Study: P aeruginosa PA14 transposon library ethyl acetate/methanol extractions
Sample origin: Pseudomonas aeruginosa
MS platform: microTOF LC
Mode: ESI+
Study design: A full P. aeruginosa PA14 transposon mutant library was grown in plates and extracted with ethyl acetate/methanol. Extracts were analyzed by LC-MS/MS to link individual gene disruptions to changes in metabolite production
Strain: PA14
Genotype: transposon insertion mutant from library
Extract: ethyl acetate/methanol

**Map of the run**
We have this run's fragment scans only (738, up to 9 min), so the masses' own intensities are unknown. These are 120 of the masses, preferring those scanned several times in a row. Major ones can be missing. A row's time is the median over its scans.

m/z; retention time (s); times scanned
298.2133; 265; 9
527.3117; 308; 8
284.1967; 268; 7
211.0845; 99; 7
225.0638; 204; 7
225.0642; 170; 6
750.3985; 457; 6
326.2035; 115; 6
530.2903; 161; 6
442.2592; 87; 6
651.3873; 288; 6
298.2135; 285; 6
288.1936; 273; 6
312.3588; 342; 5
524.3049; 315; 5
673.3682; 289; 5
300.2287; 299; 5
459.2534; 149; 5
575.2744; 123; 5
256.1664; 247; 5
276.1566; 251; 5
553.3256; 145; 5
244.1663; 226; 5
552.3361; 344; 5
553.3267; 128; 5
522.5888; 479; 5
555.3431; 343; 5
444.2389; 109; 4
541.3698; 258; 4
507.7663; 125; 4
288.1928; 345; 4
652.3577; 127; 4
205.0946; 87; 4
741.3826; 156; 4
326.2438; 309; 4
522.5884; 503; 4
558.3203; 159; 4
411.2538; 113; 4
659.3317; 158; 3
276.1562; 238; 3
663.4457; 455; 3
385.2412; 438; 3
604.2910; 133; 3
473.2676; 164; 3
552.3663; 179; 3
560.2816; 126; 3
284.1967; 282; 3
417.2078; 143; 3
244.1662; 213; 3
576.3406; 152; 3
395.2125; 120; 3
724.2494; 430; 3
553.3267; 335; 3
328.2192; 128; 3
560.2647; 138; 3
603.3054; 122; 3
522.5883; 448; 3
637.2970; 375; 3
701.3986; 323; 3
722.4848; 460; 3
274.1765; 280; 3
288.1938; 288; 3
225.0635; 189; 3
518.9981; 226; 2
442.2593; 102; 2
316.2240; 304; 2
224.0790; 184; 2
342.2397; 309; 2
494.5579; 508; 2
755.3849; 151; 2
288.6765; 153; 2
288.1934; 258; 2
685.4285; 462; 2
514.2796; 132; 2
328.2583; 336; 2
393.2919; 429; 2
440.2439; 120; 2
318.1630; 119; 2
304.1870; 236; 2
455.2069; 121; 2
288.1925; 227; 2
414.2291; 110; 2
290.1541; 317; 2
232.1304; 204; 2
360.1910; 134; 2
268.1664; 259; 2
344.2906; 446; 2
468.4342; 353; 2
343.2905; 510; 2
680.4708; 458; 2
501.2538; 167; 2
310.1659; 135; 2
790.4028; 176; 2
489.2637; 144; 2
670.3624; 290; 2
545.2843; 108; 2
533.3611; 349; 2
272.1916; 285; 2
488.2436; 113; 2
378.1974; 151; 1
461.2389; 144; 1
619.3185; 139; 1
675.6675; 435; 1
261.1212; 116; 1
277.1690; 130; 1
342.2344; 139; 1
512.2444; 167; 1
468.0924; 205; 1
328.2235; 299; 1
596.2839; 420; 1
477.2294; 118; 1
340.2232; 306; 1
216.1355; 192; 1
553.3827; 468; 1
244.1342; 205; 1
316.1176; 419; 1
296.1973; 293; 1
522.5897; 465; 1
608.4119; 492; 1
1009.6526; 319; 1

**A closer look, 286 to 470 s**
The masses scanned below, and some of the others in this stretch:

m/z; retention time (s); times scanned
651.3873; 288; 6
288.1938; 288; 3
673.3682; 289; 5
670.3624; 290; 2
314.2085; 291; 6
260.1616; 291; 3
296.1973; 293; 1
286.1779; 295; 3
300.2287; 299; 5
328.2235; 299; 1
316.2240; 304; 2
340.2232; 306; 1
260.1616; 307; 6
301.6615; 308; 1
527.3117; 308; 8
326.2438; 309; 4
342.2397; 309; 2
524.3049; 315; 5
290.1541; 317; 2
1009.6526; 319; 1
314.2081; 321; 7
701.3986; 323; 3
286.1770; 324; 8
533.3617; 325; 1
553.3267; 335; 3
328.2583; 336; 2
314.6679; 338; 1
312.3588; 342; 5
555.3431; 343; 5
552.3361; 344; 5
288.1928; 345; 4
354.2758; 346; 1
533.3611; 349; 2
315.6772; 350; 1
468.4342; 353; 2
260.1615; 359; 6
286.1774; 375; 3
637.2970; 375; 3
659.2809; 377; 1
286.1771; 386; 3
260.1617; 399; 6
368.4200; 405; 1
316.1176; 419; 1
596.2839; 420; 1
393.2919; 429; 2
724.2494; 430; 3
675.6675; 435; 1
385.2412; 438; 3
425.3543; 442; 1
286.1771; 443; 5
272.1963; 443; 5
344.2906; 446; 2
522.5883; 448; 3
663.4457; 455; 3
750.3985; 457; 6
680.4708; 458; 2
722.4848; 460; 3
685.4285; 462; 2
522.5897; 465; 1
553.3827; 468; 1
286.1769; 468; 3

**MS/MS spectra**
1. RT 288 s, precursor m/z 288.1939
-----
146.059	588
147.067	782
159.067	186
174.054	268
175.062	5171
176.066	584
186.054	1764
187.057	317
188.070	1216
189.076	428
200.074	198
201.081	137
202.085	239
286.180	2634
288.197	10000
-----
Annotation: Best ion formula, uncertain: C18H26NO2+.
Fragment ions: 146.059 = C9H8NO+ | 174.054 = C10H8NO2+ | 188.070 = C11H10NO2+ | 202.085 = C12H12NO2+ (C6H14 lost) | 288.197 = C18H26NO2+ precursor

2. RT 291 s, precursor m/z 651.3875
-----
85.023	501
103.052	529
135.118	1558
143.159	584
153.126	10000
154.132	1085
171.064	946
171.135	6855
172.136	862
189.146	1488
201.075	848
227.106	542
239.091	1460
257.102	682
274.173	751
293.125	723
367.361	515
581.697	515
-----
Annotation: [M+H]+ of C32H58O13; a weak lead is Rha-Rha-C10-C10, CCCCCCCC(CC(=O)O)OC(=O)CC(CCCCCCC)OC1OC(C)C(O)C(O)C1OC1OC(C)C(O)C(O)C1O or something close to it. Likely class: Fatty Acyls.
Fragment ions: 103.052 = C8H7+ | 135.118 = C10H15+ | 153.126 = C10H17O+ | 171.064 = C8H11O4+ | 189.146 = C10H21O3+ | 201.075 = C9H13O5+ | 227.106 = C15H15O2+ | 239.091 = C12H15O5+ | 257.102 = C12H17O6+ | 293.125 = C12H21O8+

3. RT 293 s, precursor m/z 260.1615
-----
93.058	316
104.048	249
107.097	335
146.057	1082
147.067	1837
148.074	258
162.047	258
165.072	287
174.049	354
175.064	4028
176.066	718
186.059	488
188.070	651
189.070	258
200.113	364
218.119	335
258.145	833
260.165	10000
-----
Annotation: C16H22NO2+; most likely C16H21NO2 as [M+H]+. No structure assigned.
Fragment ions: 104.048 = C7H6N+ | 165.072 = C13H9+ | 188.070 = C11H10NO2+ (C5H12 lost) | 218.119 = C13H16NO2+ (C3H6 lost) | 260.165 = C16H22NO2+ precursor
Candidates for C16H21NO2 [M+H]+, with the chance of each: 2-heptyl-3-hydroxy-4(1H)-Quinolone, CCCCCCCc1nc2ccccc2c(O)c1O 0.24 | none of these 0.76

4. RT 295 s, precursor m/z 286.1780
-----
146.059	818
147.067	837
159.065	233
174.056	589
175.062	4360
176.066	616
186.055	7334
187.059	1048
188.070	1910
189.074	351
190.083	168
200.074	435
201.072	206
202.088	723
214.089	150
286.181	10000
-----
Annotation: Probably not a sample metabolite as such: calcium adduct ion, CaC15H29NNa+.

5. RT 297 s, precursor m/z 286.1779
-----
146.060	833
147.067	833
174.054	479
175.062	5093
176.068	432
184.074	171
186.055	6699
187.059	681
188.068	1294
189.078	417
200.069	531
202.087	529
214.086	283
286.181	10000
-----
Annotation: Probably not a sample metabolite as such: calcium adduct ion, CaC15H29NNa+.

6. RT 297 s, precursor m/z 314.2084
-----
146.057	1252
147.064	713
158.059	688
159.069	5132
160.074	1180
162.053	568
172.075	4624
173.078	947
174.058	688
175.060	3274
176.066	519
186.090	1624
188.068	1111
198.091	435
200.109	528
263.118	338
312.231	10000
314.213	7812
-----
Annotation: C20H28NO2+; most likely C20H27NO2 as [M+H]+. No structure assigned.

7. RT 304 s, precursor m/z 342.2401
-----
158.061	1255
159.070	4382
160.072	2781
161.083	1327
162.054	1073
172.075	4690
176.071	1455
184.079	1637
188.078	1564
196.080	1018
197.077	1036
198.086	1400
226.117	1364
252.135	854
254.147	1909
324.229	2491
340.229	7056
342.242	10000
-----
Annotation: C22H32NO2+; most likely C22H31NO2 as [M+H]+. No structure assigned.

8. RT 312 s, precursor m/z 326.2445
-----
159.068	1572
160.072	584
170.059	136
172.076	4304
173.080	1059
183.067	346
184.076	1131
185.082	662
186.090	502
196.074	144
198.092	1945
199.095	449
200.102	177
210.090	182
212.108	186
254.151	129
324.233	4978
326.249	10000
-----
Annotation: C22H32NO+; most likely C22H31NO as [M+H]+. No structure assigned.
Fragment ions: 172.076 = C11H10NO+ | 184.076 = C12H10NO+ | 186.090 = C12H12NO+ | 198.092 = C13H12NO+ | 326.249 = C22H32NO+ precursor

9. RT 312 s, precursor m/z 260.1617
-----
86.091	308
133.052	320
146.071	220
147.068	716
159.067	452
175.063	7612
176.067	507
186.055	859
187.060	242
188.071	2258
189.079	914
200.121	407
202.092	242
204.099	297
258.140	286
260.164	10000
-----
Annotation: C16H22NO2+; most likely C16H21NO2 as [M+H]+. No structure assigned.
Fragment ions: 188.071 = C11H10NO2+ (C5H12 lost) | 260.164 = C16H22NO2+ precursor
Candidates for C16H21NO2 [M+H]+, with the chance of each: 2-heptyl-3-hydroxy-4(1H)-Quinolone, CCCCCCCc1nc2ccccc2c(O)c1O 0.25 | none of these 0.75

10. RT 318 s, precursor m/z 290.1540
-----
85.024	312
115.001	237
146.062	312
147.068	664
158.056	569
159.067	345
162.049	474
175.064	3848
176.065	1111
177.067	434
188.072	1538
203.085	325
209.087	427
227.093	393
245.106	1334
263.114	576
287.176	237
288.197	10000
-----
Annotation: Probably not a sample metabolite as such: calcium adduct ion, CaC13H29NOCl+.

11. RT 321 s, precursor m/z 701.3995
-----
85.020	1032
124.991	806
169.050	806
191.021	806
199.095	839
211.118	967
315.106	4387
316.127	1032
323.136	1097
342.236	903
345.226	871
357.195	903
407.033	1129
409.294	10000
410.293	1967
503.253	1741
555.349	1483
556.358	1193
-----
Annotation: Best ion formula, uncertain: C34H60NaO13+. The selected precursor is its M+2 isotope peak.

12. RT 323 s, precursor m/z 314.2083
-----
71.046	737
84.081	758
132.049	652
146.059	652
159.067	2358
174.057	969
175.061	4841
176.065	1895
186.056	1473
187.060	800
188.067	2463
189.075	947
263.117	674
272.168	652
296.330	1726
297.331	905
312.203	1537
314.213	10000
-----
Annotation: Best ion formula, uncertain: C20H28NO2+.

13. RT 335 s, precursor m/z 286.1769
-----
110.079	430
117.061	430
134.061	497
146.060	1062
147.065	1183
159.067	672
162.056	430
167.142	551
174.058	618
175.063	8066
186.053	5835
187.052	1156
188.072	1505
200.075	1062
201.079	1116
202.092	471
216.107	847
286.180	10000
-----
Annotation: C18H24NO2+; most likely C18H23NO2 as [M+H]+. No structure assigned.
Fragment ions: 134.061 = C8H8NO+ | 146.060 = C9H8NO+ | 162.056 = C9H8NO2+ | 167.142 = C11H19O+ | 186.053 = C11H8NO2+ | 188.072 = C11H10NO2+ (C7H14 lost) | 286.180 = C18H24NO2+ precursor
Candidates for C18H23NO2 [M+H]+, with the chance of each: 1-hydroxy-2-(non-1-en-1-yl)quinolin-4-one, CCCCCCCC=Cc1cc(=O)c2ccccc2n1O 0.19 | 1-hydroxy-2-[(E)-non-2-enyl]quinolin-4-one, CCCCCCC=CCc1cc(=O)c2ccccc2n1O 0.04 | none of these 0.77

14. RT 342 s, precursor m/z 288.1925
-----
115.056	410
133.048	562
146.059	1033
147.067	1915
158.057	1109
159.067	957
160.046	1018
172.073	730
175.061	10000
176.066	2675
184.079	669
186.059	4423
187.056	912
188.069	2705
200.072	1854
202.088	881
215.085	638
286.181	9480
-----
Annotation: Composition C18H26NO2+; not identified further.

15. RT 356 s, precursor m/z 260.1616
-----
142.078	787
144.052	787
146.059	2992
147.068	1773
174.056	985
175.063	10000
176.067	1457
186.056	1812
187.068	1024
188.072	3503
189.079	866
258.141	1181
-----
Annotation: C16H22NO2+; most likely C16H21NO2 as [M+H]+. No structure assigned.
Fragment ions: 146.059 = C9H8NO+ | 174.056 = C10H8NO2+ (C6H14 lost) | 188.072 = C11H10NO2+ (C5H12 lost)
Candidates for C16H21NO2 [M+H]+, with the chance of each: 2-heptyl-3-hydroxy-4(1H)-Quinolone, CCCCCCCc1nc2ccccc2c(O)c1O 0.25 | none of these 0.75

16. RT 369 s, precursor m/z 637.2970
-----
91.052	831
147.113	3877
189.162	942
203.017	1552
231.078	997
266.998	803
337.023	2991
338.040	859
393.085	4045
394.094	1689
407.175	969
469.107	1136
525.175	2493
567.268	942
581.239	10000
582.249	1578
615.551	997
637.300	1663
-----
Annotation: [M+Na]+ of C23H46N6O13; a weak lead is Neomycin, NCC1OC(OC2C(CO)OC(OC3C(O)C(N)CC(N)C3OC3OC(CN)C(O)C(O)C3N)C2O)C(N)C(O)C1O or something close to it. A better scan would help confirm this.
Fragment ions: 525.175 = C15H30N6NaO13+ | 581.239 = C19H38N6NaO13+ (C4H8 lost) | 637.300 = C23H46N6NaO13+ precursor
Candidates for C23H46N6O13 [M+Na]+, with the chance of each: Neomycin, NCC1OC(OC2C(CO)OC(OC3C(O)C(N)CC(N)C3OC3OC(CN)C(O)C(O)C3N)C2O)C(N)C(O)C1O 0.36 | none of these 0.64

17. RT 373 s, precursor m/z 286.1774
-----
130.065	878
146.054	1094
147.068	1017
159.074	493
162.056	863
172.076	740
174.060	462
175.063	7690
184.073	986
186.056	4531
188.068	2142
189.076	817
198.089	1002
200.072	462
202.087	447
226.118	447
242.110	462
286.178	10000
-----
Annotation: Best ion formula, uncertain: C18H24NO2+.
Fragment ions: 130.065 = C9H8N+ | 162.056 = C9H8NO2+ | 172.076 = C11H10NO+ | 186.056 = C11H8NO2+ | 200.072 = C12H10NO2+ (C6H14 lost) | 202.087 = C12H12NO2+ (C6H12 lost) | 286.178 = C18H24NO2+ precursor
Candidates for C18H23NO2 [M+H]+, with the chance of each: 1-hydroxy-2-(non-1-en-1-yl)quinolin-4-one, CCCCCCCC=Cc1cc(=O)c2ccccc2n1O 0.10 | 3-(3-cyclohexylpropyl)-4-hydroxy-1H-quinolin-2-one, O=c1[nH]c2ccccc2c(O)c1CCCC1CCCCC1 0.04 | 1-hydroxy-2-[(E)-non-2-enyl]quinolin-4-one, CCCCCCC=CCc1cc(=O)c2ccccc2n1O 0.04 | none of these 0.82

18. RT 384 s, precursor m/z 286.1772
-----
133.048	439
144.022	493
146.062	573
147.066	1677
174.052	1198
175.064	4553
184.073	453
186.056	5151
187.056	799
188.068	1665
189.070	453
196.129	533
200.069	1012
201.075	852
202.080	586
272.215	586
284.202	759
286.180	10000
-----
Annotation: C18H24NO2+; most likely C18H23NO2 as [M+H]+. No structure assigned.
Fragment ions: 146.062 = C9H8NO+ | 186.056 = C11H8NO2+ | 188.068 = C11H10NO2+ (C7H14 lost) | 200.069 = C12H10NO2+ (C6H14 lost) | 286.180 = C18H24NO2+ precursor
Candidates for C18H23NO2 [M+H]+, with the chance of each: 1-hydroxy-2-(non-1-en-1-yl)quinolin-4-one, CCCCCCCC=Cc1cc(=O)c2ccccc2n1O 0.19 | 1-hydroxy-2-[(E)-non-2-enyl]quinolin-4-one, CCCCCCC=CCc1cc(=O)c2ccccc2n1O 0.04 | none of these 0.77

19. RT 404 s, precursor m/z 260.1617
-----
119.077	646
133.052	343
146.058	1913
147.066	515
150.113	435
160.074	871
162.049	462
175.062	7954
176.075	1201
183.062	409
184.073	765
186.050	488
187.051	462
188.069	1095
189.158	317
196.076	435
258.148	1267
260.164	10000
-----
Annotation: Likely 2-heptyl-3-hydroxy-4(1H)-Quinolone, CCCCCCCc1nc2ccccc2c(O)c1O (C16H21NO2, [M+H]+). Likely class: Quinolines and derivatives.
Fragment ions: 146.058 = C9H8NO+ | 160.074 = C10H10NO+ | 188.069 = C11H10NO2+ (piece *CCc1nc2ccccc2c(O)c1O) | 260.164 = C16H22NO2+ precursor
Candidates for C16H21NO2 [M+H]+, with the chance of each: 2-heptyl-3-hydroxy-4(1H)-Quinolone, CCCCCCCc1nc2ccccc2c(O)c1O 0.80 | none of these 0.20

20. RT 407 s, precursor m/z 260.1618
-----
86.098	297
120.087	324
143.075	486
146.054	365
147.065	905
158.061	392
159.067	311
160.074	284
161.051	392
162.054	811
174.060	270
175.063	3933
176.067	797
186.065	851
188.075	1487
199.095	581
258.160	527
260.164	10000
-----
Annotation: Likely 2-heptyl-3-hydroxy-4(1H)-Quinolone, CCCCCCCc1nc2ccccc2c(O)c1O or a close isomer (C16H21NO2, [M+H]+).
Fragment ions: 86.098 = C5H12N+ | 158.061 = C10H8NO+ | 160.074 = C10H10NO+ | 162.054 = C9H8NO2+ (C7H14 lost)
Candidates for C16H21NO2 [M+H]+, with the chance of each: 2-heptyl-3-hydroxy-4(1H)-Quinolone, CCCCCCCc1nc2ccccc2c(O)c1O 0.44 | none of these 0.56

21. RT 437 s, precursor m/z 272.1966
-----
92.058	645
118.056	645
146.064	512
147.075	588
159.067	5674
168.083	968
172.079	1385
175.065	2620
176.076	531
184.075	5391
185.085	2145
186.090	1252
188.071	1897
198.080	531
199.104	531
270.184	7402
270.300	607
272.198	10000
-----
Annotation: Probably not a sample metabolite as such: magnesium adduct ion, MgC13H27N3Na+. A better scan would help confirm this.

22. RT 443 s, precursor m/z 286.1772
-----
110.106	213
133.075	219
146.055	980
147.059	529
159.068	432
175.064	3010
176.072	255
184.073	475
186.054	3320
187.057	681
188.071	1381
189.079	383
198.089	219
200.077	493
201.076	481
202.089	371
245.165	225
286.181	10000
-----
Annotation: C18H24NO2+; most likely C18H23NO2 as [M+H]+. No structure assigned. Likely class: Quinolines and derivatives.
Fragment ions: 176.072 = C10H10NO2+ | 186.054 = C11H8NO2+ | 188.071 = C11H10NO2+ (C7H14 lost) | 286.181 = C18H24NO2+ precursor
Candidates for C18H23NO2 [M+H]+, with the chance of each: 1-hydroxy-2-(non-1-en-1-yl)quinolin-4-one, CCCCCCCC=Cc1cc(=O)c2ccccc2n1O 0.39 | 1-hydroxy-2-[(E)-non-2-enyl]quinolin-4-one, CCCCCCC=CCc1cc(=O)c2ccccc2n1O 0.06 | none of these 0.55

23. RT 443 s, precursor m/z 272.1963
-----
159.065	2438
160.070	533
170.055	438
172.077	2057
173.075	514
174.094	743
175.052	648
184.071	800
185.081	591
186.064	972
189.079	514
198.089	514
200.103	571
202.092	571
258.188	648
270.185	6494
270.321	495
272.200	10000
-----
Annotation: Probably not a sample metabolite as such: magnesium adduct ion, MgC13H27N3Na+. A better scan would help confirm this.

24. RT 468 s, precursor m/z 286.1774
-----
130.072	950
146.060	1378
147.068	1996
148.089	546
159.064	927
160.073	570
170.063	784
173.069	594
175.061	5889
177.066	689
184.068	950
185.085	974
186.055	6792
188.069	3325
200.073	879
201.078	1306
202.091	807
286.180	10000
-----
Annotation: C18H24NO2+; most likely C18H23NO2 as [M+H]+. No structure assigned.
Fragment ions: 146.060 = C9H8NO+ | 186.055 = C11H8NO2+ | 188.069 = C11H10NO2+ (C7H14 lost) | 200.073 = C12H10NO2+ (C6H14 lost) | 286.180 = C18H24NO2+ precursor
Candidates for C18H23NO2 [M+H]+, with the chance of each: 1-hydroxy-2-(non-1-en-1-yl)quinolin-4-one, CCCCCCCC=Cc1cc(=O)c2ccccc2n1O 0.19 | 1-hydroxy-2-[(E)-non-2-enyl]quinolin-4-one, CCCCCCC=CCc1cc(=O)c2ccccc2n1O 0.04 | none of these 0.77

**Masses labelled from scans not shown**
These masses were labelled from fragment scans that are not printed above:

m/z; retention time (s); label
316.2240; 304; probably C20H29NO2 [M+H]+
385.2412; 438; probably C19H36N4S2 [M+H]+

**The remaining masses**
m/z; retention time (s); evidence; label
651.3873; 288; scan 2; tentatively Rha-Rha-C10-C10 or an isomer, C32H58O13 [M+H]+
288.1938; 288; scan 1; tentatively C18H26NO2+
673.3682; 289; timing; probably [M+Na]+ of the molecule that gives 651.3873 (tentatively Rha-Rha-C10-C10 or an isomer)
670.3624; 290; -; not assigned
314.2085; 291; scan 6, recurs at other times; probably C20H27NO2 [M+H]+ (perhaps background, or a peak's tail)
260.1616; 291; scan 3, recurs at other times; probably C16H21NO2 [M+H]+ (perhaps background, or a peak's tail)
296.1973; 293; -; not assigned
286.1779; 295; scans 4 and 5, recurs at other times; probably a calcium adduct ion (perhaps background, or a peak's tail)
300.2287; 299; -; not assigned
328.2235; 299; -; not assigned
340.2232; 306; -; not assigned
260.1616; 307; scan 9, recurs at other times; probably C16H21NO2 [M+H]+ (perhaps background, or a peak's tail)
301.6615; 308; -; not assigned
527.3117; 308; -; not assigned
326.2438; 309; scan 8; probably C22H31NO [M+H]+
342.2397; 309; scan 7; probably C22H31NO2 [M+H]+
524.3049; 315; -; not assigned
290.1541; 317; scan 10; probably a calcium adduct ion
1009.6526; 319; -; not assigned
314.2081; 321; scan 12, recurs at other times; tentatively C20H28NO2+ (perhaps background, or a peak's tail)
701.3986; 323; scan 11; perhaps an isotope peak of C34H60NaO13+
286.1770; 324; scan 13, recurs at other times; probably C18H23NO2 [M+H]+ (perhaps background, or a peak's tail)
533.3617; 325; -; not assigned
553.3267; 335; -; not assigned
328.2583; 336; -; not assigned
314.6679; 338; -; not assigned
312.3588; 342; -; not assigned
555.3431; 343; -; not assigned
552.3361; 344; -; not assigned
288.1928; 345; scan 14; probably C18H26NO2+
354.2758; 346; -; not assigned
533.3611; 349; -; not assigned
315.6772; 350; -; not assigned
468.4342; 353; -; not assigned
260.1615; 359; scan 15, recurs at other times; probably C16H21NO2 [M+H]+ (perhaps background, or a peak's tail)
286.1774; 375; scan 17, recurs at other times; tentatively C18H24NO2+ (perhaps background, or a peak's tail)
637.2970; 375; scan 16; tentatively Neomycin or an isomer, C23H46N6O13 [M+Na]+
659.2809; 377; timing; probably [M+2Na-H]+ of the molecule that gives 637.2970 (tentatively Neomycin or an isomer)
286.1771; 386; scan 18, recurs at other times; probably C18H23NO2 [M+H]+ (perhaps background, or a peak's tail)
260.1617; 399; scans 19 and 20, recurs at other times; likely 2-heptyl-3-hydroxy-4(1H)-Quinolone, C16H21NO2 [M+H]+ (perhaps background, or a peak's tail)
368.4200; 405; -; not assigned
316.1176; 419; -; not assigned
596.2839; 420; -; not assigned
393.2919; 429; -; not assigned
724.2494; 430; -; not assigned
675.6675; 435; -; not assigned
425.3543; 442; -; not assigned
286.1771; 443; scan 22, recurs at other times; probably C18H23NO2 [M+H]+ (perhaps background, or a peak's tail)
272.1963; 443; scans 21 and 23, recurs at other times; probably a magnesium adduct ion (perhaps background, or a peak's tail)
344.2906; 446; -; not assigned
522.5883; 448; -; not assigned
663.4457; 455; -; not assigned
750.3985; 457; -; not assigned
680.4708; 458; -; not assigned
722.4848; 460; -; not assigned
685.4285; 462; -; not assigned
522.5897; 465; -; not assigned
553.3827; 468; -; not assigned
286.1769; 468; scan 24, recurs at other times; probably C18H23NO2 [M+H]+ (perhaps background, or a peak's tail)

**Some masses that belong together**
- At 288 s, 2 masses probably come from one molecule, tentatively Rha-Rha-C10-C10 or an isomer (C32H58O13): 651.3873 [M+H]+ and 673.3682 [M+Na]+.
- At 375 s, 2 masses probably come from one molecule, tentatively Neomycin or an isomer (C23H46N6O13): 637.2970 [M+Na]+ and 659.2809 [M+2Na-H]+.